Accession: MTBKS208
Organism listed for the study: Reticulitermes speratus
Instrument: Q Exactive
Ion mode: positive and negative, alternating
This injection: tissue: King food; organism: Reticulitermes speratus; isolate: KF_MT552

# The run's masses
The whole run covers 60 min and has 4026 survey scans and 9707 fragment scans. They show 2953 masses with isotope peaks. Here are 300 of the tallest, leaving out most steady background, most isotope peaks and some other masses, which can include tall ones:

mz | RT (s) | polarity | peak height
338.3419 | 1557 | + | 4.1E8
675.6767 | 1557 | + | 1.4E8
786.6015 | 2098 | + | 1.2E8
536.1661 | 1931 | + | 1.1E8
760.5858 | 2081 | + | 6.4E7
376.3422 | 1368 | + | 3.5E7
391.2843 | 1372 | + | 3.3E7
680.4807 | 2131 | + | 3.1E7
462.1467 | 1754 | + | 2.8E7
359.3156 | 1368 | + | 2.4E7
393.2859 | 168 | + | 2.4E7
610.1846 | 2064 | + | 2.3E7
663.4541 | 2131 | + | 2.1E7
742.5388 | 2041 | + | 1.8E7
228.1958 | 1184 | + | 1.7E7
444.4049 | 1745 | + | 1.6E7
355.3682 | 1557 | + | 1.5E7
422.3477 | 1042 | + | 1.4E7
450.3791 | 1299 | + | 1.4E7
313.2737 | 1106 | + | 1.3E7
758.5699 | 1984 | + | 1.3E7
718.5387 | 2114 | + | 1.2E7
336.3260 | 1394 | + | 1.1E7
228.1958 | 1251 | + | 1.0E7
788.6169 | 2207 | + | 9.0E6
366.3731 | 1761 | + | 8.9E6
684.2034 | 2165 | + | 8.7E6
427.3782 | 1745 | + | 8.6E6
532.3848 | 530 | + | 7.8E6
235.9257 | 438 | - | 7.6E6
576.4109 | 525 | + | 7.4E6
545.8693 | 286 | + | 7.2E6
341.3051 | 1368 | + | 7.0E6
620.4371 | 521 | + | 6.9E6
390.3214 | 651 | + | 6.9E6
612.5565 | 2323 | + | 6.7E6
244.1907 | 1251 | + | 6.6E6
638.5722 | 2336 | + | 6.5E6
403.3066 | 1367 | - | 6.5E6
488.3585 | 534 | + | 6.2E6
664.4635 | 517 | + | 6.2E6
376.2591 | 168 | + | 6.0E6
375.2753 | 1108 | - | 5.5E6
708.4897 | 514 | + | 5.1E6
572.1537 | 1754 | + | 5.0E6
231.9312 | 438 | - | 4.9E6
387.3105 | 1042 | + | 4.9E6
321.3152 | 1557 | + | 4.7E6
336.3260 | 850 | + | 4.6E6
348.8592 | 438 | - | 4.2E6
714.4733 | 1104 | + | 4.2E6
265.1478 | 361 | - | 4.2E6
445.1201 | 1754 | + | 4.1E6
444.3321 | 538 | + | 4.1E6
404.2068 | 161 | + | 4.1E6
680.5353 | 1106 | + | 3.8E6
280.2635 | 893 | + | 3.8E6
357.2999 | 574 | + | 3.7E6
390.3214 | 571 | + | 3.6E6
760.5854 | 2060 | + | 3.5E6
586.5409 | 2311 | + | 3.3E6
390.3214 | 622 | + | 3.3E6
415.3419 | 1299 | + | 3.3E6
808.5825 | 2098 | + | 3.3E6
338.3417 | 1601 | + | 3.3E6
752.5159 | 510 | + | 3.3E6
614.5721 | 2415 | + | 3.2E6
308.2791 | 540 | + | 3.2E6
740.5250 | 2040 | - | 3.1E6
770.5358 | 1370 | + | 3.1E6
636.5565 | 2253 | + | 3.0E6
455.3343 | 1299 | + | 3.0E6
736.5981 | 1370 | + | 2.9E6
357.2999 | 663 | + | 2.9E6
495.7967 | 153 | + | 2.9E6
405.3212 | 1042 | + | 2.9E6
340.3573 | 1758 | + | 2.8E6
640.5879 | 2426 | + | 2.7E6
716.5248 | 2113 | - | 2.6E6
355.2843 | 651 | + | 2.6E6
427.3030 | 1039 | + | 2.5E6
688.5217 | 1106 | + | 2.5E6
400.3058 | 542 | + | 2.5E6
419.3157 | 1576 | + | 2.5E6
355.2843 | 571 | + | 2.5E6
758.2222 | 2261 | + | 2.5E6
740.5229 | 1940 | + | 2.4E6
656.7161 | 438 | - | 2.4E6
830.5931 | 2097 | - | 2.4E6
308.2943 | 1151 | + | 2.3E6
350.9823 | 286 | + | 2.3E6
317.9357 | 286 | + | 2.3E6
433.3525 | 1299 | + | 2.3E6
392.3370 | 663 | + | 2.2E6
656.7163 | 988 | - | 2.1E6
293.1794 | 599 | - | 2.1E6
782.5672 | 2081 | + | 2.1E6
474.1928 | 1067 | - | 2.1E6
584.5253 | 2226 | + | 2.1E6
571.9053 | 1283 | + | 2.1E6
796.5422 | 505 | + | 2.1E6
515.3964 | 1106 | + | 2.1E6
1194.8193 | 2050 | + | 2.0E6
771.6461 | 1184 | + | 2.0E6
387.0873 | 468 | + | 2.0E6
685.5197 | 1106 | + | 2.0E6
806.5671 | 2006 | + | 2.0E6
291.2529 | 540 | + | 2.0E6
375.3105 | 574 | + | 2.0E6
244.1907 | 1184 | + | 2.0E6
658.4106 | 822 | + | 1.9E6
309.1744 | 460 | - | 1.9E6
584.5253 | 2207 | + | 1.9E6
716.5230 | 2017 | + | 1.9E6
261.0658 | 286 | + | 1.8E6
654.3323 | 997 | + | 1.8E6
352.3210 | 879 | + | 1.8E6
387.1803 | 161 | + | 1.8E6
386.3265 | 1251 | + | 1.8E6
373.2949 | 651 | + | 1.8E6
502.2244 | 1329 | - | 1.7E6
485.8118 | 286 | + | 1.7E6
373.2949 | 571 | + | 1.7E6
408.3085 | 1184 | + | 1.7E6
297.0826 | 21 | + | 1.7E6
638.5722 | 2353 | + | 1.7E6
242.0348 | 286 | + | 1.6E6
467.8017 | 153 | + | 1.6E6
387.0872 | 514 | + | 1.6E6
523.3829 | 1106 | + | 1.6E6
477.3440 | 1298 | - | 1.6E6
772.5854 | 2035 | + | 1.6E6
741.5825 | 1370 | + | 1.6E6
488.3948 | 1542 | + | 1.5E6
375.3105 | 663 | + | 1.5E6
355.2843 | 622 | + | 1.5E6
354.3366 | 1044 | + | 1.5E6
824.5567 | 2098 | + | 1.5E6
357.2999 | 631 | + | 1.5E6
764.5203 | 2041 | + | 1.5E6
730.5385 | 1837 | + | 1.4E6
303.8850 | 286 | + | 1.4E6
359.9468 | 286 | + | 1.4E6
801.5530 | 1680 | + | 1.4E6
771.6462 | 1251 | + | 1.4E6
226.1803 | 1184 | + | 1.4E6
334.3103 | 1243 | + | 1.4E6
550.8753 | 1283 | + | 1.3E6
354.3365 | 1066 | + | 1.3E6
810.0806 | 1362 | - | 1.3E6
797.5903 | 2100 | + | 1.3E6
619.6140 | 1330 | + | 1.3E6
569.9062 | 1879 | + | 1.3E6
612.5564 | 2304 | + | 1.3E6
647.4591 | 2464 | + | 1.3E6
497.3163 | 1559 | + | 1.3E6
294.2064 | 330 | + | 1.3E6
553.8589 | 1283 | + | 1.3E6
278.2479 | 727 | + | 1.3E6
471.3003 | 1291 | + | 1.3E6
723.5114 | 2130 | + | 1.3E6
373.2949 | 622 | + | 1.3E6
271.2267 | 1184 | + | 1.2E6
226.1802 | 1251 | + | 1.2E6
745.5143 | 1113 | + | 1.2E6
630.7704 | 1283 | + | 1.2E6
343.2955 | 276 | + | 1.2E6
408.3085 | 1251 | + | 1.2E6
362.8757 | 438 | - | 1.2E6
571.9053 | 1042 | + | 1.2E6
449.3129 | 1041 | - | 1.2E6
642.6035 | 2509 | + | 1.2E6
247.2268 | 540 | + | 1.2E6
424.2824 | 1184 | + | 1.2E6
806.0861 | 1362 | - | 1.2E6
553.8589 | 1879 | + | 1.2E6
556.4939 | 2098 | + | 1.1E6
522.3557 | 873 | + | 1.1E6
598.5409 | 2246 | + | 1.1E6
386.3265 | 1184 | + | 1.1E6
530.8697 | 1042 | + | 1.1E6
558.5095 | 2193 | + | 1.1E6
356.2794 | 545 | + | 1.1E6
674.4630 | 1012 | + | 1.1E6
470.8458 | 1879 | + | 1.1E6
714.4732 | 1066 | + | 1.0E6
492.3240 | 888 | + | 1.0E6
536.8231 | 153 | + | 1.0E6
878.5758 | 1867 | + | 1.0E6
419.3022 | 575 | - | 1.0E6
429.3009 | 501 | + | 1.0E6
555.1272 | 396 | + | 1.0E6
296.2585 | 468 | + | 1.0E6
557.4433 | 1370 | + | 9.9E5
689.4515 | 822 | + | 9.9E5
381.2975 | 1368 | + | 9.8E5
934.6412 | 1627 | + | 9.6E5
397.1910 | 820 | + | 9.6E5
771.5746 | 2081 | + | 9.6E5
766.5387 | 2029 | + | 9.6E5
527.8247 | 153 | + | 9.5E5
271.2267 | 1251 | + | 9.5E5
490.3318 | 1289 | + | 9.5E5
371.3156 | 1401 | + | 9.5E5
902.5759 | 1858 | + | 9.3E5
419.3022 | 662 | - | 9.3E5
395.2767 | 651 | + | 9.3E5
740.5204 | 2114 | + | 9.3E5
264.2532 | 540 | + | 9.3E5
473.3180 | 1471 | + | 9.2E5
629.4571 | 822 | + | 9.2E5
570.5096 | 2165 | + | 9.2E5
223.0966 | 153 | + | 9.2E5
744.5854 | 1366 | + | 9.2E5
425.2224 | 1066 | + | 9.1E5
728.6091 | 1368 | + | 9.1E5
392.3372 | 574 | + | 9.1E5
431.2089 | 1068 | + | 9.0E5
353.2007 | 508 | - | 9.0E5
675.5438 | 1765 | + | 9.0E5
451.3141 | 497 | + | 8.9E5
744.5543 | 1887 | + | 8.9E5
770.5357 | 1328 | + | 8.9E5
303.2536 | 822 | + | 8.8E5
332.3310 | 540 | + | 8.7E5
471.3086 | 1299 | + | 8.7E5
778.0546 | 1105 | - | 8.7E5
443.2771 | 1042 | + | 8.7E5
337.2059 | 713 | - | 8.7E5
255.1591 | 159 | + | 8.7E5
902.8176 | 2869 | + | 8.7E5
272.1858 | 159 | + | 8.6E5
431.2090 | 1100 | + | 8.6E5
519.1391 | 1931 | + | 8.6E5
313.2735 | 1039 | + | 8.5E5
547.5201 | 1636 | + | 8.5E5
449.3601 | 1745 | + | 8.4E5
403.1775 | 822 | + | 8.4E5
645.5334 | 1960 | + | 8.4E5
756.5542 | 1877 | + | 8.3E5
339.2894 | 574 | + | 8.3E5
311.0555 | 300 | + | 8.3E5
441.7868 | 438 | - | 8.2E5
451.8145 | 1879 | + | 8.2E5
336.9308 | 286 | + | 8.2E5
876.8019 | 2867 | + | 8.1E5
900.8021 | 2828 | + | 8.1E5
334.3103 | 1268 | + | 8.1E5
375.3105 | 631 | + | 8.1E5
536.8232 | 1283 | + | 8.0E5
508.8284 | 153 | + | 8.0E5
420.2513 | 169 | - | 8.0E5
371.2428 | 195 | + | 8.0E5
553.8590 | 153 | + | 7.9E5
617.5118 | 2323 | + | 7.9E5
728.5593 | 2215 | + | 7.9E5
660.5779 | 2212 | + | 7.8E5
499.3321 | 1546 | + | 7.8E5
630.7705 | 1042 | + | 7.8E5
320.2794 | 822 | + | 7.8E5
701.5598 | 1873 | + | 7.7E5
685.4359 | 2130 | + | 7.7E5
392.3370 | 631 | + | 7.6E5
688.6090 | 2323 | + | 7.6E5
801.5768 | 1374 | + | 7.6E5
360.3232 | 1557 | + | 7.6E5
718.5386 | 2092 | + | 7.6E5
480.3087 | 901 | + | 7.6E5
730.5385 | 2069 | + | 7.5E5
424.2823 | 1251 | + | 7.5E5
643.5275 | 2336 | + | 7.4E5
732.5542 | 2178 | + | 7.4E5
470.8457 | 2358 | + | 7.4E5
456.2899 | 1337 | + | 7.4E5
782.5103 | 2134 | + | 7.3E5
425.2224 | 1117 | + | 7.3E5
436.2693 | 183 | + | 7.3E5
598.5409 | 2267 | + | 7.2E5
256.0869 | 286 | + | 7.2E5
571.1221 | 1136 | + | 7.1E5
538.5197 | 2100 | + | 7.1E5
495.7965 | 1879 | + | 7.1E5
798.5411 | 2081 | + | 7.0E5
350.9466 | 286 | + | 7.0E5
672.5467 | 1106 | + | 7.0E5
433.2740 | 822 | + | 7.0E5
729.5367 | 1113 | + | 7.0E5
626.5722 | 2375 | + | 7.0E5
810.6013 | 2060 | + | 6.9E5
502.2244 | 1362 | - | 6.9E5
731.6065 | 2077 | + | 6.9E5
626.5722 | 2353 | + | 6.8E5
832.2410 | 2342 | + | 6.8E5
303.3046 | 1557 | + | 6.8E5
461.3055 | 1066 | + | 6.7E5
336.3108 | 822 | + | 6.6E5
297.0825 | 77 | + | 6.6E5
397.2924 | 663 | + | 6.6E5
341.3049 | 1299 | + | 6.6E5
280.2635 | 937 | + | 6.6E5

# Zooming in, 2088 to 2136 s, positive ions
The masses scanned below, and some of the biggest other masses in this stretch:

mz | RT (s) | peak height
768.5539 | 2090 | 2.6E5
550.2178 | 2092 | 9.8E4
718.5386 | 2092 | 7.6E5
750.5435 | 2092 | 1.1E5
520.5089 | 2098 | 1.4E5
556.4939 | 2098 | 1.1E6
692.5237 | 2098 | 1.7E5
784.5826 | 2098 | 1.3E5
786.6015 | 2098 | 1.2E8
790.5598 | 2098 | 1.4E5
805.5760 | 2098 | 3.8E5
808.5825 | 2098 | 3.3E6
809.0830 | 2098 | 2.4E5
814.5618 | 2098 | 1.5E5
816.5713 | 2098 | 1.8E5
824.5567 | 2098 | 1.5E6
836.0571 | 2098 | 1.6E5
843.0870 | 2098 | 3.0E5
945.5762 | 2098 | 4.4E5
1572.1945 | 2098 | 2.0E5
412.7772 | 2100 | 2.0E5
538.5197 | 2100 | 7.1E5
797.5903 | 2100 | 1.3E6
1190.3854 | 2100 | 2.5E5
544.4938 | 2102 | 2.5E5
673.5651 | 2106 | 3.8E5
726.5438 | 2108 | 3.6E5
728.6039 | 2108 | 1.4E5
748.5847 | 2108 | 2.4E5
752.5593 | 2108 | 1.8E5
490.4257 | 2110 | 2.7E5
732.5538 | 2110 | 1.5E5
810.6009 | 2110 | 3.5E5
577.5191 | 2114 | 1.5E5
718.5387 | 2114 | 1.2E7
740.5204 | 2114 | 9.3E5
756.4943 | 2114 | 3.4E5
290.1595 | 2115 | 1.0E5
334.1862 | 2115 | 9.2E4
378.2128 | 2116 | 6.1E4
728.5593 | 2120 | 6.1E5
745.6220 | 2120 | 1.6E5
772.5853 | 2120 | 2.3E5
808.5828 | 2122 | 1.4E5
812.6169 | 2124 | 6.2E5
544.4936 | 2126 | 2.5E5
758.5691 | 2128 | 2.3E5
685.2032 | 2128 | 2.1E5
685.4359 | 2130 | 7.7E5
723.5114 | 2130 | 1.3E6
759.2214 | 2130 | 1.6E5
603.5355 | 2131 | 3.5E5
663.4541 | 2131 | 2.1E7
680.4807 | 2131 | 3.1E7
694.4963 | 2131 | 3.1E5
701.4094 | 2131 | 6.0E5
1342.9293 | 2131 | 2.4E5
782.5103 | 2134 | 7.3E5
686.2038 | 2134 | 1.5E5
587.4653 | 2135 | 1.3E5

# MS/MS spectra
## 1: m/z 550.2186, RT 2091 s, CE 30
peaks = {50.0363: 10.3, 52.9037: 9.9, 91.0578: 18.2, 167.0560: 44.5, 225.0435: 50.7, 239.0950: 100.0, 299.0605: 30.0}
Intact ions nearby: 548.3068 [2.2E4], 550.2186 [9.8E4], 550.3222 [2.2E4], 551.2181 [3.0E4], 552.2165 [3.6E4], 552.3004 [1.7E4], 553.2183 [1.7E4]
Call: Reads as siloxane background ion. Estimated probability 0.95.

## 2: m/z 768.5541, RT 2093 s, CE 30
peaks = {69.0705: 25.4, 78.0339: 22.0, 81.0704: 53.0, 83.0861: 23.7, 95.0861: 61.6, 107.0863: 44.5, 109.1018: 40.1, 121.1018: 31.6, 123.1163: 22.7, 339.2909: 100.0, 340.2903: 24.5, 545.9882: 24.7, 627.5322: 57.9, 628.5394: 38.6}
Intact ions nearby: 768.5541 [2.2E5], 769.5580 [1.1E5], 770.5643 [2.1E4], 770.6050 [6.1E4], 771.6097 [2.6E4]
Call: Ion C43H79NO8P+, likely [M+H]+ of C43H78NO8P; structure open. Estimated probability 1.00. Class: Glycerophospholipids.
Fragment ions: 69.0705 = C5H9+; 78.0339 = C5H4N+; 81.0704 = C6H9+; 83.0861 = C6H11+; 95.0861 = C7H11+; 107.0863 = C8H11+; 109.1018 = C8H13+; 121.1018 = C9H13+; 123.1163 = C9H15+; 339.2909 = C21H39O3+

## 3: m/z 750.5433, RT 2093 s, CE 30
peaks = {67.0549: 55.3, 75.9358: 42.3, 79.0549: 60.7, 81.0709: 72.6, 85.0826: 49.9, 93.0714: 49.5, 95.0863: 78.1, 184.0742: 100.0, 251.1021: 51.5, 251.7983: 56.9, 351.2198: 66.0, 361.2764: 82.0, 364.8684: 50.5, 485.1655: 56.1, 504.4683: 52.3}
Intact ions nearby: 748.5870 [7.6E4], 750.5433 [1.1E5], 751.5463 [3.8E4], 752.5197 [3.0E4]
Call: Best ion formula, uncertain: C43H77NO7P+. Estimated probability 0.71.
Fragment ions: 67.0549 = C5H7+; 79.0549 = C6H7+; 81.0709 = C6H9+; 95.0863 = C7H11+; 184.0742 = C5H15NO4P+; 351.2198 = C23H29NO2+•; 361.2764 = C26H35N+•

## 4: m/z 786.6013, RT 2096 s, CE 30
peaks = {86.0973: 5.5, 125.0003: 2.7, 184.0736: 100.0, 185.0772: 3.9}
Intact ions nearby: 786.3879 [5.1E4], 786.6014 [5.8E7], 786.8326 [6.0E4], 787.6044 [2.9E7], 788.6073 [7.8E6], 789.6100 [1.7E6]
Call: Lipid: PC 36:2 (C44H84NO8P, [M+H]+).
Fragment ions: 86.0973 = C5H12N+; 184.0736 = C5H15NO4P+

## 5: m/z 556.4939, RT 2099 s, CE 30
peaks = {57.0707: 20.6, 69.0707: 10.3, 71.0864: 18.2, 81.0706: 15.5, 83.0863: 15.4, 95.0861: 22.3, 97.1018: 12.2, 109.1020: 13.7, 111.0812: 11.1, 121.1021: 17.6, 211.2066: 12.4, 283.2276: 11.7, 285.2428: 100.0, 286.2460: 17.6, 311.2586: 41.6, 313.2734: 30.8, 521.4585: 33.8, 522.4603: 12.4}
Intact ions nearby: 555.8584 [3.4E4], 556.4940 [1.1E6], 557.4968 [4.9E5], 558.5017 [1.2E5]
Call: Level 3: DG 14:0_16:1 | C33H62O5 | [M+NH4]+.
Fragment ions: 57.0707 = C4H9+; 69.0707 = C5H9+; 71.0864 = C5H11+; 81.0706 = C6H9+; 83.0863 = C6H11+; 95.0861 = C7H11+; 97.1018 = C7H13+; 109.1020 = C8H13+; 111.0812 = C7H11O+; 121.1021 = C9H13+; 211.2066 = C14H27O+; 283.2276 = C17H31O3+; 285.2428 = C17H33O3+; 311.2586 = C19H35O3+; 521.4585 = C33H61O4+

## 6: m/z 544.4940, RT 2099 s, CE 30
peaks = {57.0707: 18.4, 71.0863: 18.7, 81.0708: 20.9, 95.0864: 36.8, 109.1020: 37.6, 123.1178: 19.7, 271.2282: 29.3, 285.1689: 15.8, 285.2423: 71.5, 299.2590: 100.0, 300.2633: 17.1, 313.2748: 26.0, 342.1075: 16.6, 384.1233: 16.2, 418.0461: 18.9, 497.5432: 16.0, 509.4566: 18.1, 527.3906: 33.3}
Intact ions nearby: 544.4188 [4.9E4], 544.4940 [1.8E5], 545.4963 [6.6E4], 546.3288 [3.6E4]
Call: Level 3: DG 29:0 | C32H62O5 | [M+NH4]+.
Fragment ions: 57.0707 = C4H9+; 71.0863 = C5H11+; 81.0708 = C6H9+; 95.0864 = C7H11+; 109.1020 = C8H13+; 123.1178 = C9H15+; 271.2282 = C16H31O3+; 285.2423 = C17H33O3+; 299.2590 = C18H35O3+; 313.2748 = C19H37O3+; 509.4566 = C32H61O4+

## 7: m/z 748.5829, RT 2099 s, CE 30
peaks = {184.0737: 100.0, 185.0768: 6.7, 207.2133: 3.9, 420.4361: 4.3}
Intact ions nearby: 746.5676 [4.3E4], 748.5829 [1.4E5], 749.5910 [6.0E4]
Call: Tentatively the lipid PC 33:0 (C41H82NO8P, [M+H]+). A better scan would help confirm this. Estimated probability 0.68.
Fragment ions: 184.0737 = C5H15NO4P+

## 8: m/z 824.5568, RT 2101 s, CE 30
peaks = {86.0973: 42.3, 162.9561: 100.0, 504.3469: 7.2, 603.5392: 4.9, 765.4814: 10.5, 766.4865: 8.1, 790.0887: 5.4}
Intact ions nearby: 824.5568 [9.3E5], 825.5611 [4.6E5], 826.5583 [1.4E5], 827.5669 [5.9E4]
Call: Appears at about the same time as scan 4, and together they fit one molecule, C44H84NO8P, as [M+H]+ there and [M+K]+ here. [M+K]+ of PC 36:2, C44H84NO8P. Another ion of the same compound would help confirm this. Estimated probability 0.90.
Fragment ions: 86.0973 = C5H12N+; 162.9561 = C2H5KO4P+

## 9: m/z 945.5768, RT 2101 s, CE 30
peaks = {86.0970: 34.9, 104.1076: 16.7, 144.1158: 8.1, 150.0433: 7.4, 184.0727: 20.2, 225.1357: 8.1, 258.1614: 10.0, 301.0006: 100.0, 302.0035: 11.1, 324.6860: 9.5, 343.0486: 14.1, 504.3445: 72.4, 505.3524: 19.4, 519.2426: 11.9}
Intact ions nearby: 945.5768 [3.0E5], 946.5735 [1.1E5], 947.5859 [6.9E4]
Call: No confident match or formula.

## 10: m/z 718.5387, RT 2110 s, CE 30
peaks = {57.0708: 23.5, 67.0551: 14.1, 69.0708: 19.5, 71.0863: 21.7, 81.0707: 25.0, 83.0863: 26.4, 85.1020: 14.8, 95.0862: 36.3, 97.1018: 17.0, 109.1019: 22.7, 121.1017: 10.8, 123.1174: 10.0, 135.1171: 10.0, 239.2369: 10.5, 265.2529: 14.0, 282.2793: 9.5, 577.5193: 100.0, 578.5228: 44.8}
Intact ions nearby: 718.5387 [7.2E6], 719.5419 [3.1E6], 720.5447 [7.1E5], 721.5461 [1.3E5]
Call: [M+H]+ of PE 34:1, C39H76NO8P (rule-based lipid annotation).
Fragment ions: 57.0708 = C4H9+; 67.0551 = C5H7+; 69.0708 = C5H9+; 71.0863 = C5H11+; 81.0707 = C6H9+; 83.0863 = C6H11+; 85.1020 = C6H13+; 95.0862 = C7H11+; 97.1018 = C7H13+; 109.1019 = C8H13+; 121.1017 = C9H13+; 123.1174 = C9H15+; 135.1171 = C10H15+; 239.2369 = C16H31O+; 265.2529 = C18H33O+; 282.2793 = C18H36NO+; 577.5193 = C37H69O4+

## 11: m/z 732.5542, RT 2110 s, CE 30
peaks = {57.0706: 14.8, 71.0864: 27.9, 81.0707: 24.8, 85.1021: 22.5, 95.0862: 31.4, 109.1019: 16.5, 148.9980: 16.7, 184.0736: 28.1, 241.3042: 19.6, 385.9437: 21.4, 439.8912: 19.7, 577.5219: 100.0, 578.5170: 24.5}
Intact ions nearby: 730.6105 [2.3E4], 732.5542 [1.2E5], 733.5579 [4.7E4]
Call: Composition C40H79NO8P+; not identified further. Estimated probability 0.98. Class: Glycerophospholipids.
Fragment ions: 57.0706 = C4H9+; 71.0864 = C5H11+; 81.0707 = C6H9+; 85.1021 = C6H13+; 95.0862 = C7H11+; 109.1019 = C8H13+; 184.0736 = C5H15NO4P+; 577.5219 = C37H69O4+; 578.5170 = C36H68NO4+

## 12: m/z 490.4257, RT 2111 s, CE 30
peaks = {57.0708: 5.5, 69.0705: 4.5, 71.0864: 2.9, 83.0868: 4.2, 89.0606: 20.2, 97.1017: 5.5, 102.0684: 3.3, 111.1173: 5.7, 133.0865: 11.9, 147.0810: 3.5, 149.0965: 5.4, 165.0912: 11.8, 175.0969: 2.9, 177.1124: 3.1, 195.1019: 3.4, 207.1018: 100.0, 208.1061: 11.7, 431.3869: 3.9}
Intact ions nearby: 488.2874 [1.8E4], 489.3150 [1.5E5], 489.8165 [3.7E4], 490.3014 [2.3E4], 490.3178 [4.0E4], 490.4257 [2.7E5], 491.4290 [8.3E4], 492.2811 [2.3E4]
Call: Formula C31H52O3, ion [M+NH4]+. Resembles alpha-TOCHOPHERYL ACETATE (c1(OC(C)=O)c(C)c(C)c2c(c1C)CCC(C)(CCCC(C)CCCC(C)CCCC(C)C)O2) but not peak for peak; possibly an isomer. Chain isomers are possible.
Fragment ions: 57.0708 = C4H9+; 69.0705 = C5H9+; 71.0864 = C5H11+; 97.1017 = C7H13+; 111.1173 = C8H15+; 147.0810 = C10H11O+; 149.0965 = C10H13O+; 165.0912 = C10H13O2+; 195.1019 = C11H15O3+; 207.1018 = C12H15O3+

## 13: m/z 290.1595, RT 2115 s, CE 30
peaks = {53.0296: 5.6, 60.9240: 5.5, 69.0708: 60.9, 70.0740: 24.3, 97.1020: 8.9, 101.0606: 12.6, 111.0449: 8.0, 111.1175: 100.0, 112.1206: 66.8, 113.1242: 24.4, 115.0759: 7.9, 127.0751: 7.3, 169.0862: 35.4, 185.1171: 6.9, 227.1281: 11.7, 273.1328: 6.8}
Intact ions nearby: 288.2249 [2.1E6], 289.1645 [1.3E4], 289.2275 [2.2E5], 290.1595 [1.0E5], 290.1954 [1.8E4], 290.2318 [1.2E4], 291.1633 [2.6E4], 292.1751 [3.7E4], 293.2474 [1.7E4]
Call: Best ion formula, uncertain: C13H24NO6+. Estimated probability 0.64.
Fragment ions: 69.0708 = C5H9+; 97.1020 = C7H13+; 101.0606 = C5H9O2+; 111.0449 = C6H7O2+; 111.1175 = C8H15+; 115.0759 = C6H11O2+; 127.0751 = C7H11O2+; 169.0862 = C9H13O3+; 185.1171 = C10H17O3+; 227.1281 = C12H19O4+

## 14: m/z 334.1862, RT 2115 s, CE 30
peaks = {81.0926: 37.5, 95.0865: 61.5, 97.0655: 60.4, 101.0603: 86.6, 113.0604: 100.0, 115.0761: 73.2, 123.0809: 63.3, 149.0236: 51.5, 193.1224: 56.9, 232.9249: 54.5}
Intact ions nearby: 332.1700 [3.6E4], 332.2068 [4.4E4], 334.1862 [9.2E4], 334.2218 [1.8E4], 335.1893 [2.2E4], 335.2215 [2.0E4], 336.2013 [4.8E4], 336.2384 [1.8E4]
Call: Level 4: C15H28NO7+.
Fragment ions: 95.0865 = C7H11+; 97.0655 = C6H9O+; 101.0603 = C5H9O2+; 113.0604 = C6H9O2+; 115.0761 = C6H11O2+; 123.0809 = C8H11O+; 149.0236 = C8H5O3+; 193.1224 = C12H17O2+

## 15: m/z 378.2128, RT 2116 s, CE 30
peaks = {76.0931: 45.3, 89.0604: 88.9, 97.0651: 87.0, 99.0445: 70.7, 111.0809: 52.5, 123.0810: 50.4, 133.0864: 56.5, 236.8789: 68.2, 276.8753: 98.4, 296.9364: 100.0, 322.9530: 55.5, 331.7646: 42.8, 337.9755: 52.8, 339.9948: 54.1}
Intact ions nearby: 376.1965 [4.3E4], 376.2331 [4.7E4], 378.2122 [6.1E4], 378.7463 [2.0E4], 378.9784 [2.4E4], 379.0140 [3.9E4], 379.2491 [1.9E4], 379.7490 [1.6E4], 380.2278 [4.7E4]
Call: Best ion formula, uncertain: C17H32NO8+. The call may need more than this one scan. Much of the strong signal is not assigned to this ion.

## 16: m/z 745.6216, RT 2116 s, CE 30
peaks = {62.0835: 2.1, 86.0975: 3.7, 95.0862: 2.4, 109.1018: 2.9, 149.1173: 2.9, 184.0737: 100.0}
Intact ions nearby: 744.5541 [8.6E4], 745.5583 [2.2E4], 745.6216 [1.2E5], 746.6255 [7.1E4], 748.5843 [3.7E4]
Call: Fragments are those of a sphingomyelin. Mass fits SM 37:1;O2, C42H85N2O6P, as [M+H]+.
Fragment ions: 184.0737 = C5H15NO4P+

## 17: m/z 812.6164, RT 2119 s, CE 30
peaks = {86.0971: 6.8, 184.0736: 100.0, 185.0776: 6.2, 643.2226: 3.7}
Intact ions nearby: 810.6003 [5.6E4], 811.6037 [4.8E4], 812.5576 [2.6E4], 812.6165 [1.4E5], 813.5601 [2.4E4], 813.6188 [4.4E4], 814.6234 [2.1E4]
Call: Ion C46H87NO8P+, likely [M+H]+ of C46H86NO8P; structure open. Estimated probability 0.96. Class: Glycerophospholipids.
Fragment ions: 86.0971 = C5H12N+; 184.0736 = C5H15NO4P+

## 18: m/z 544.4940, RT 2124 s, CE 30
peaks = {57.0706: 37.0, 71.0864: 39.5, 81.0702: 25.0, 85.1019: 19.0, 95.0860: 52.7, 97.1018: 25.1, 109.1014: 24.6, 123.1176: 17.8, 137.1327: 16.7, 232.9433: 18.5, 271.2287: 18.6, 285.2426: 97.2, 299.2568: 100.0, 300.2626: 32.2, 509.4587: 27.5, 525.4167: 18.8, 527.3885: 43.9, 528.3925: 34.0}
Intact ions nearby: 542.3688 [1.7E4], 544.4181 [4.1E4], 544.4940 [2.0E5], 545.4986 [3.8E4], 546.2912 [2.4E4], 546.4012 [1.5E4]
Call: Composition C32H66NO5+; not identified further. Estimated probability 1.00. Class: Glycerolipids.
Fragment ions: 57.0706 = C4H9+; 71.0864 = C5H11+; 81.0702 = C6H9+; 85.1019 = C6H13+; 95.0860 = C7H11+; 97.1018 = C7H13+; 109.1014 = C8H13+; 123.1176 = C9H15+; 137.1327 = C10H17+; 285.2426 = C17H33O3+; 509.4587 = C32H61O4+

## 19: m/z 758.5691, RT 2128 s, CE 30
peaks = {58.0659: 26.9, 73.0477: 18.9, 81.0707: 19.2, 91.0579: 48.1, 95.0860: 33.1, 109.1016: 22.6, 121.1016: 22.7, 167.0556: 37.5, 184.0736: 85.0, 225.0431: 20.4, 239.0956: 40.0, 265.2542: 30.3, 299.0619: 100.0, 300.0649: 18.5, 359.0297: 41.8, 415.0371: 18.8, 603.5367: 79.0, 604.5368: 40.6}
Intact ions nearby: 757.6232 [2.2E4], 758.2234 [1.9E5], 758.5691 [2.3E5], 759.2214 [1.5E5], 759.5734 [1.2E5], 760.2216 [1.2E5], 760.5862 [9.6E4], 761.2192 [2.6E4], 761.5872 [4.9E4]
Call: Ion C42H81NO8P+, likely [M+H]+ of C42H80NO8P; structure open. Estimated probability 0.74. Class: Glycerophospholipids. The spectrum may be mixed.
Fragment ions: 58.0659 = C3H8N+; 81.0707 = C6H9+; 95.0860 = C7H11+; 109.1016 = C8H13+; 121.1016 = C9H13+; 184.0736 = C5H15NO4P+; 239.0956 = C15H13NO2+•; 265.2542 = C18H33O+; 603.5367 = C39H71O4+

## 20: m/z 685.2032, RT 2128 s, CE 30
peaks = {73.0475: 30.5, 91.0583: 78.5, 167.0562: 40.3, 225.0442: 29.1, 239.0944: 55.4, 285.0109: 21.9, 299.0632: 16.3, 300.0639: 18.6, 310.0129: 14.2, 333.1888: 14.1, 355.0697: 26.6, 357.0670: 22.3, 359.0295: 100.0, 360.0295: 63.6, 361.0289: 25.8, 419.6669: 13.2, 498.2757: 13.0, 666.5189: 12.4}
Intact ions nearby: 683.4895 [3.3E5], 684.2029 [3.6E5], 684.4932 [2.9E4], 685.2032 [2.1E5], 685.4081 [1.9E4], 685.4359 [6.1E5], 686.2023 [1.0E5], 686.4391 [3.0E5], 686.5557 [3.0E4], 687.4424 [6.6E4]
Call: Reads as siloxane background ion. Estimated probability 0.95. The spectrum may be mixed.

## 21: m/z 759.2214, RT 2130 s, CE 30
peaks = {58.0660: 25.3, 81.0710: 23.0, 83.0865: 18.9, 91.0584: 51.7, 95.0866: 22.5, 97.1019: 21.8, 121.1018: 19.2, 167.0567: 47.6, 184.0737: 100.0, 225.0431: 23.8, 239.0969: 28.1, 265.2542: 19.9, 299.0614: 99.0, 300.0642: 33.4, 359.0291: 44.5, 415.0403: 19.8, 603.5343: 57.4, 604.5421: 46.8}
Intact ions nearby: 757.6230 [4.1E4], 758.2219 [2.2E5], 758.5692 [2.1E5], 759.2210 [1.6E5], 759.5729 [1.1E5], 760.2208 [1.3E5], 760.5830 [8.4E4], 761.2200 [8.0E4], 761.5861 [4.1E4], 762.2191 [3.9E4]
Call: Not annotated. The spectrum may be mixed.

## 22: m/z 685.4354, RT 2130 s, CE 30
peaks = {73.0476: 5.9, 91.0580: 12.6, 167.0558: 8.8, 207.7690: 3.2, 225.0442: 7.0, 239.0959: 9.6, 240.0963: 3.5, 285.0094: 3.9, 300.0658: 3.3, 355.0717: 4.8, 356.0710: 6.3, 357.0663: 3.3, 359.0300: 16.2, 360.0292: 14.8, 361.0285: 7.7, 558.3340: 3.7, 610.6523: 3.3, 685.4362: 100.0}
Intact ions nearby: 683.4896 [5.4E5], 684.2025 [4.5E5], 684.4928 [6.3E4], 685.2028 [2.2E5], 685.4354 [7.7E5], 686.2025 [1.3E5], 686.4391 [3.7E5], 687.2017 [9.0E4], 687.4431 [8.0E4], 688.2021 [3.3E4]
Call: Reads as siloxane background ion. Estimated probability 0.95.

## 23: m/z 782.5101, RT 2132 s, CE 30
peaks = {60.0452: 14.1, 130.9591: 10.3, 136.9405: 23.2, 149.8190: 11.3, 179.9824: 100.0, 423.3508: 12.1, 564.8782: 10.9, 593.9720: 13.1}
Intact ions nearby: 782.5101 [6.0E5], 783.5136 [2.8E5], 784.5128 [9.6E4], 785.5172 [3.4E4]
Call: Likely the lipid PE 36:2 (C41H78NO8P, [M+K]+). Another ion of the same compound would help confirm this. Estimated probability 0.76.
Fragment ions: 60.0452 = C2H6NO+; 179.9824 = C2H8KNO4P+; 423.3508 = C29H45NO+•

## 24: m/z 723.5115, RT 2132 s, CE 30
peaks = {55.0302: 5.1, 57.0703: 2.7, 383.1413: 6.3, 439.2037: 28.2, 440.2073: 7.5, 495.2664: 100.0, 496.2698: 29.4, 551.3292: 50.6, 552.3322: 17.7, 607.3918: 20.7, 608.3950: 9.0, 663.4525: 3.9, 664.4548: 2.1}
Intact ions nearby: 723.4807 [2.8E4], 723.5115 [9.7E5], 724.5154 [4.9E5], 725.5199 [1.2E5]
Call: Tentative formulas, best first: C45H72O5P+ 0.33.

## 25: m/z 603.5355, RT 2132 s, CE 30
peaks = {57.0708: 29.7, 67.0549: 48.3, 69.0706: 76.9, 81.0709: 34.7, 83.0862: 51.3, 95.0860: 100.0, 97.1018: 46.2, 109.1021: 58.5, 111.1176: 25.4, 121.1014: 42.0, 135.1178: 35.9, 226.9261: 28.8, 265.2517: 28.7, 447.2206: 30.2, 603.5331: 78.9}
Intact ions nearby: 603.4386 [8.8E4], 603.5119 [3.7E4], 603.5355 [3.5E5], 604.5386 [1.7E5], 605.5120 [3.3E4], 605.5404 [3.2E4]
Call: Ion C39H71O4+, likely [M+H-H2O]+ of C39H72O5; structure open. Estimated probability 0.96. Class: Glycerolipids.
Fragment ions: 57.0708 = C4H9+; 67.0549 = C5H7+; 69.0706 = C5H9+; 81.0709 = C6H9+; 83.0862 = C6H11+; 95.0860 = C7H11+; 97.1018 = C7H13+; 109.1021 = C8H13+; 111.1176 = C8H15+; 121.1014 = C9H13+; 135.1178 = C10H15+; 603.5331 = C39H71O4+ (precursor)

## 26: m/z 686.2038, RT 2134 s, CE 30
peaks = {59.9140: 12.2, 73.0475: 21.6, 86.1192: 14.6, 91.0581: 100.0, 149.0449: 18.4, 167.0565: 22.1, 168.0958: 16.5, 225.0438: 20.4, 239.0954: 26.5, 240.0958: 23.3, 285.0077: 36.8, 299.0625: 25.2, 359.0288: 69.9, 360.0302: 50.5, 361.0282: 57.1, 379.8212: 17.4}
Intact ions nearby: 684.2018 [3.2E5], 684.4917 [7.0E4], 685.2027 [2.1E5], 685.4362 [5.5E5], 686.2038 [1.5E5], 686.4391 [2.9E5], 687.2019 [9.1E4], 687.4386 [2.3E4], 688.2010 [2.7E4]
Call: Reads as siloxane background ion. Estimated probability 0.95. The spectrum may be mixed.

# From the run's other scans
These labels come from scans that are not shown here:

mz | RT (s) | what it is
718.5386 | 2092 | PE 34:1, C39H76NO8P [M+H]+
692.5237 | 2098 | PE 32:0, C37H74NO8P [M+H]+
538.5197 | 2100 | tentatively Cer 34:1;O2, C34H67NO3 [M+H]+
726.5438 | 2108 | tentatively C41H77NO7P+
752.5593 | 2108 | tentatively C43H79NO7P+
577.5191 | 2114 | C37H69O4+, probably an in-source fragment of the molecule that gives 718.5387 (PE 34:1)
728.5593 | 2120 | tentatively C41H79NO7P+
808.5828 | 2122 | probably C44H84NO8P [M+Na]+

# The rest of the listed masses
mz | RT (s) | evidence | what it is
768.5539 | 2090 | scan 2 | probably C43H78NO8P [M+H]+
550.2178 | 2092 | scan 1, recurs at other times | probably a siloxane background ion (perhaps background, or a peak's tail)
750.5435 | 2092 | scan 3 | tentatively C43H77NO7P+
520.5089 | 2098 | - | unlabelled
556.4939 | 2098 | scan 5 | DG 14:0_16:1, C33H62O5 [M+NH4]+
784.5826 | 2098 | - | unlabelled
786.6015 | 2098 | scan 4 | PC 36:2, C44H84NO8P [M+H]+
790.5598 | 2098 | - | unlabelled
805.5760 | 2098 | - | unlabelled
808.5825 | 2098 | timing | probably [M+Na]+ of the molecule that gives 786.6015 (PC 36:2)
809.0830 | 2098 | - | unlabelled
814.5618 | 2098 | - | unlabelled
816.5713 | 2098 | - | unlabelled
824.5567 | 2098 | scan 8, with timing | probably [M+K]+ of the molecule that gives 786.6015 (PC 36:2)
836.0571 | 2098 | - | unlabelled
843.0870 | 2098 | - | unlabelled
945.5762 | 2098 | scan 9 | unlabelled
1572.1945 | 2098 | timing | probably [2M+H]+ of the molecule that gives 786.6015 (PC 36:2)
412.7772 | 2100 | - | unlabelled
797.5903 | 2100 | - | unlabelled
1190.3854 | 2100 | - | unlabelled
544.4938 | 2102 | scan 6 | DG 29:0, C32H62O5 [M+NH4]+
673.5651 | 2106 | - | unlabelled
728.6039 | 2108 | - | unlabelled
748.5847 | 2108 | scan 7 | tentatively PC 33:0, C41H82NO8P [M+H]+
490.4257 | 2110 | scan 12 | tentatively alpha-TOCHOPHERYL ACETATE or an isomer, C31H52O3 [M+NH4]+
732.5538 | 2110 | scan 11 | C40H79NO8P+
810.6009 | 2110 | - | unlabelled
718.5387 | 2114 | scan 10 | PE 34:1, C39H76NO8P [M+H]+
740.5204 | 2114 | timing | probably [M+Na]+ of the molecule that gives 718.5387 (PE 34:1)
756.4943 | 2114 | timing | probably [M+K]+ of the molecule that gives 718.5387 (PE 34:1)
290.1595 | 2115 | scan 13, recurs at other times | tentatively C13H24NO6+ (perhaps background, or a peak's tail)
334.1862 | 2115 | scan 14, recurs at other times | C15H28NO7+ (perhaps background, or a peak's tail)
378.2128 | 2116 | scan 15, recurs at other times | tentatively C17H32NO8+ (the spectrum may be mixed) (perhaps background, or a peak's tail)
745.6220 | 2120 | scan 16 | SM 37:1;O2, C42H85N2O6P [M+H]+
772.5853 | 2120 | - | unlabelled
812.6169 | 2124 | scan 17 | probably C46H86NO8P [M+H]+
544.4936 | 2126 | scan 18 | C32H66NO5+
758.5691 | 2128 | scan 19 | probably C42H80NO8P [M+H]+ (the spectrum may be mixed)
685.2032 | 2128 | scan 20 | probably a siloxane background ion
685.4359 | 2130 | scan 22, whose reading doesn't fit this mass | unlabelled
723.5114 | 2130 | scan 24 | unlabelled
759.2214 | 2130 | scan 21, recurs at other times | unlabelled (perhaps background, or a peak's tail)
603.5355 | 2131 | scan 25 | probably C39H72O5 [M+H-H2O]+
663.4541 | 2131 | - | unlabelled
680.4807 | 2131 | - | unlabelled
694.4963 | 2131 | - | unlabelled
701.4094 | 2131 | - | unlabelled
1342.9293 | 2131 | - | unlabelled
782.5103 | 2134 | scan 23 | likely PE 36:2, C41H78NO8P [M+K]+
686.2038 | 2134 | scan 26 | probably a siloxane background ion
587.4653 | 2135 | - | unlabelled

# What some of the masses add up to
- At 2098 s, 4 masses probably come from one molecule, PC 36:2 (C44H84NO8P): 786.6015 [M+H]+, 808.5825 [M+Na]+, 824.5567 [M+K]+ and 1572.1945 [2M+H]+.
- At 2114 s, 4 masses probably come from one molecule, PE 34:1 (C39H76NO8P): 718.5387 [M+H]+, 740.5204 [M+Na]+, 756.4943 [M+K]+ and 577.5191 fragment.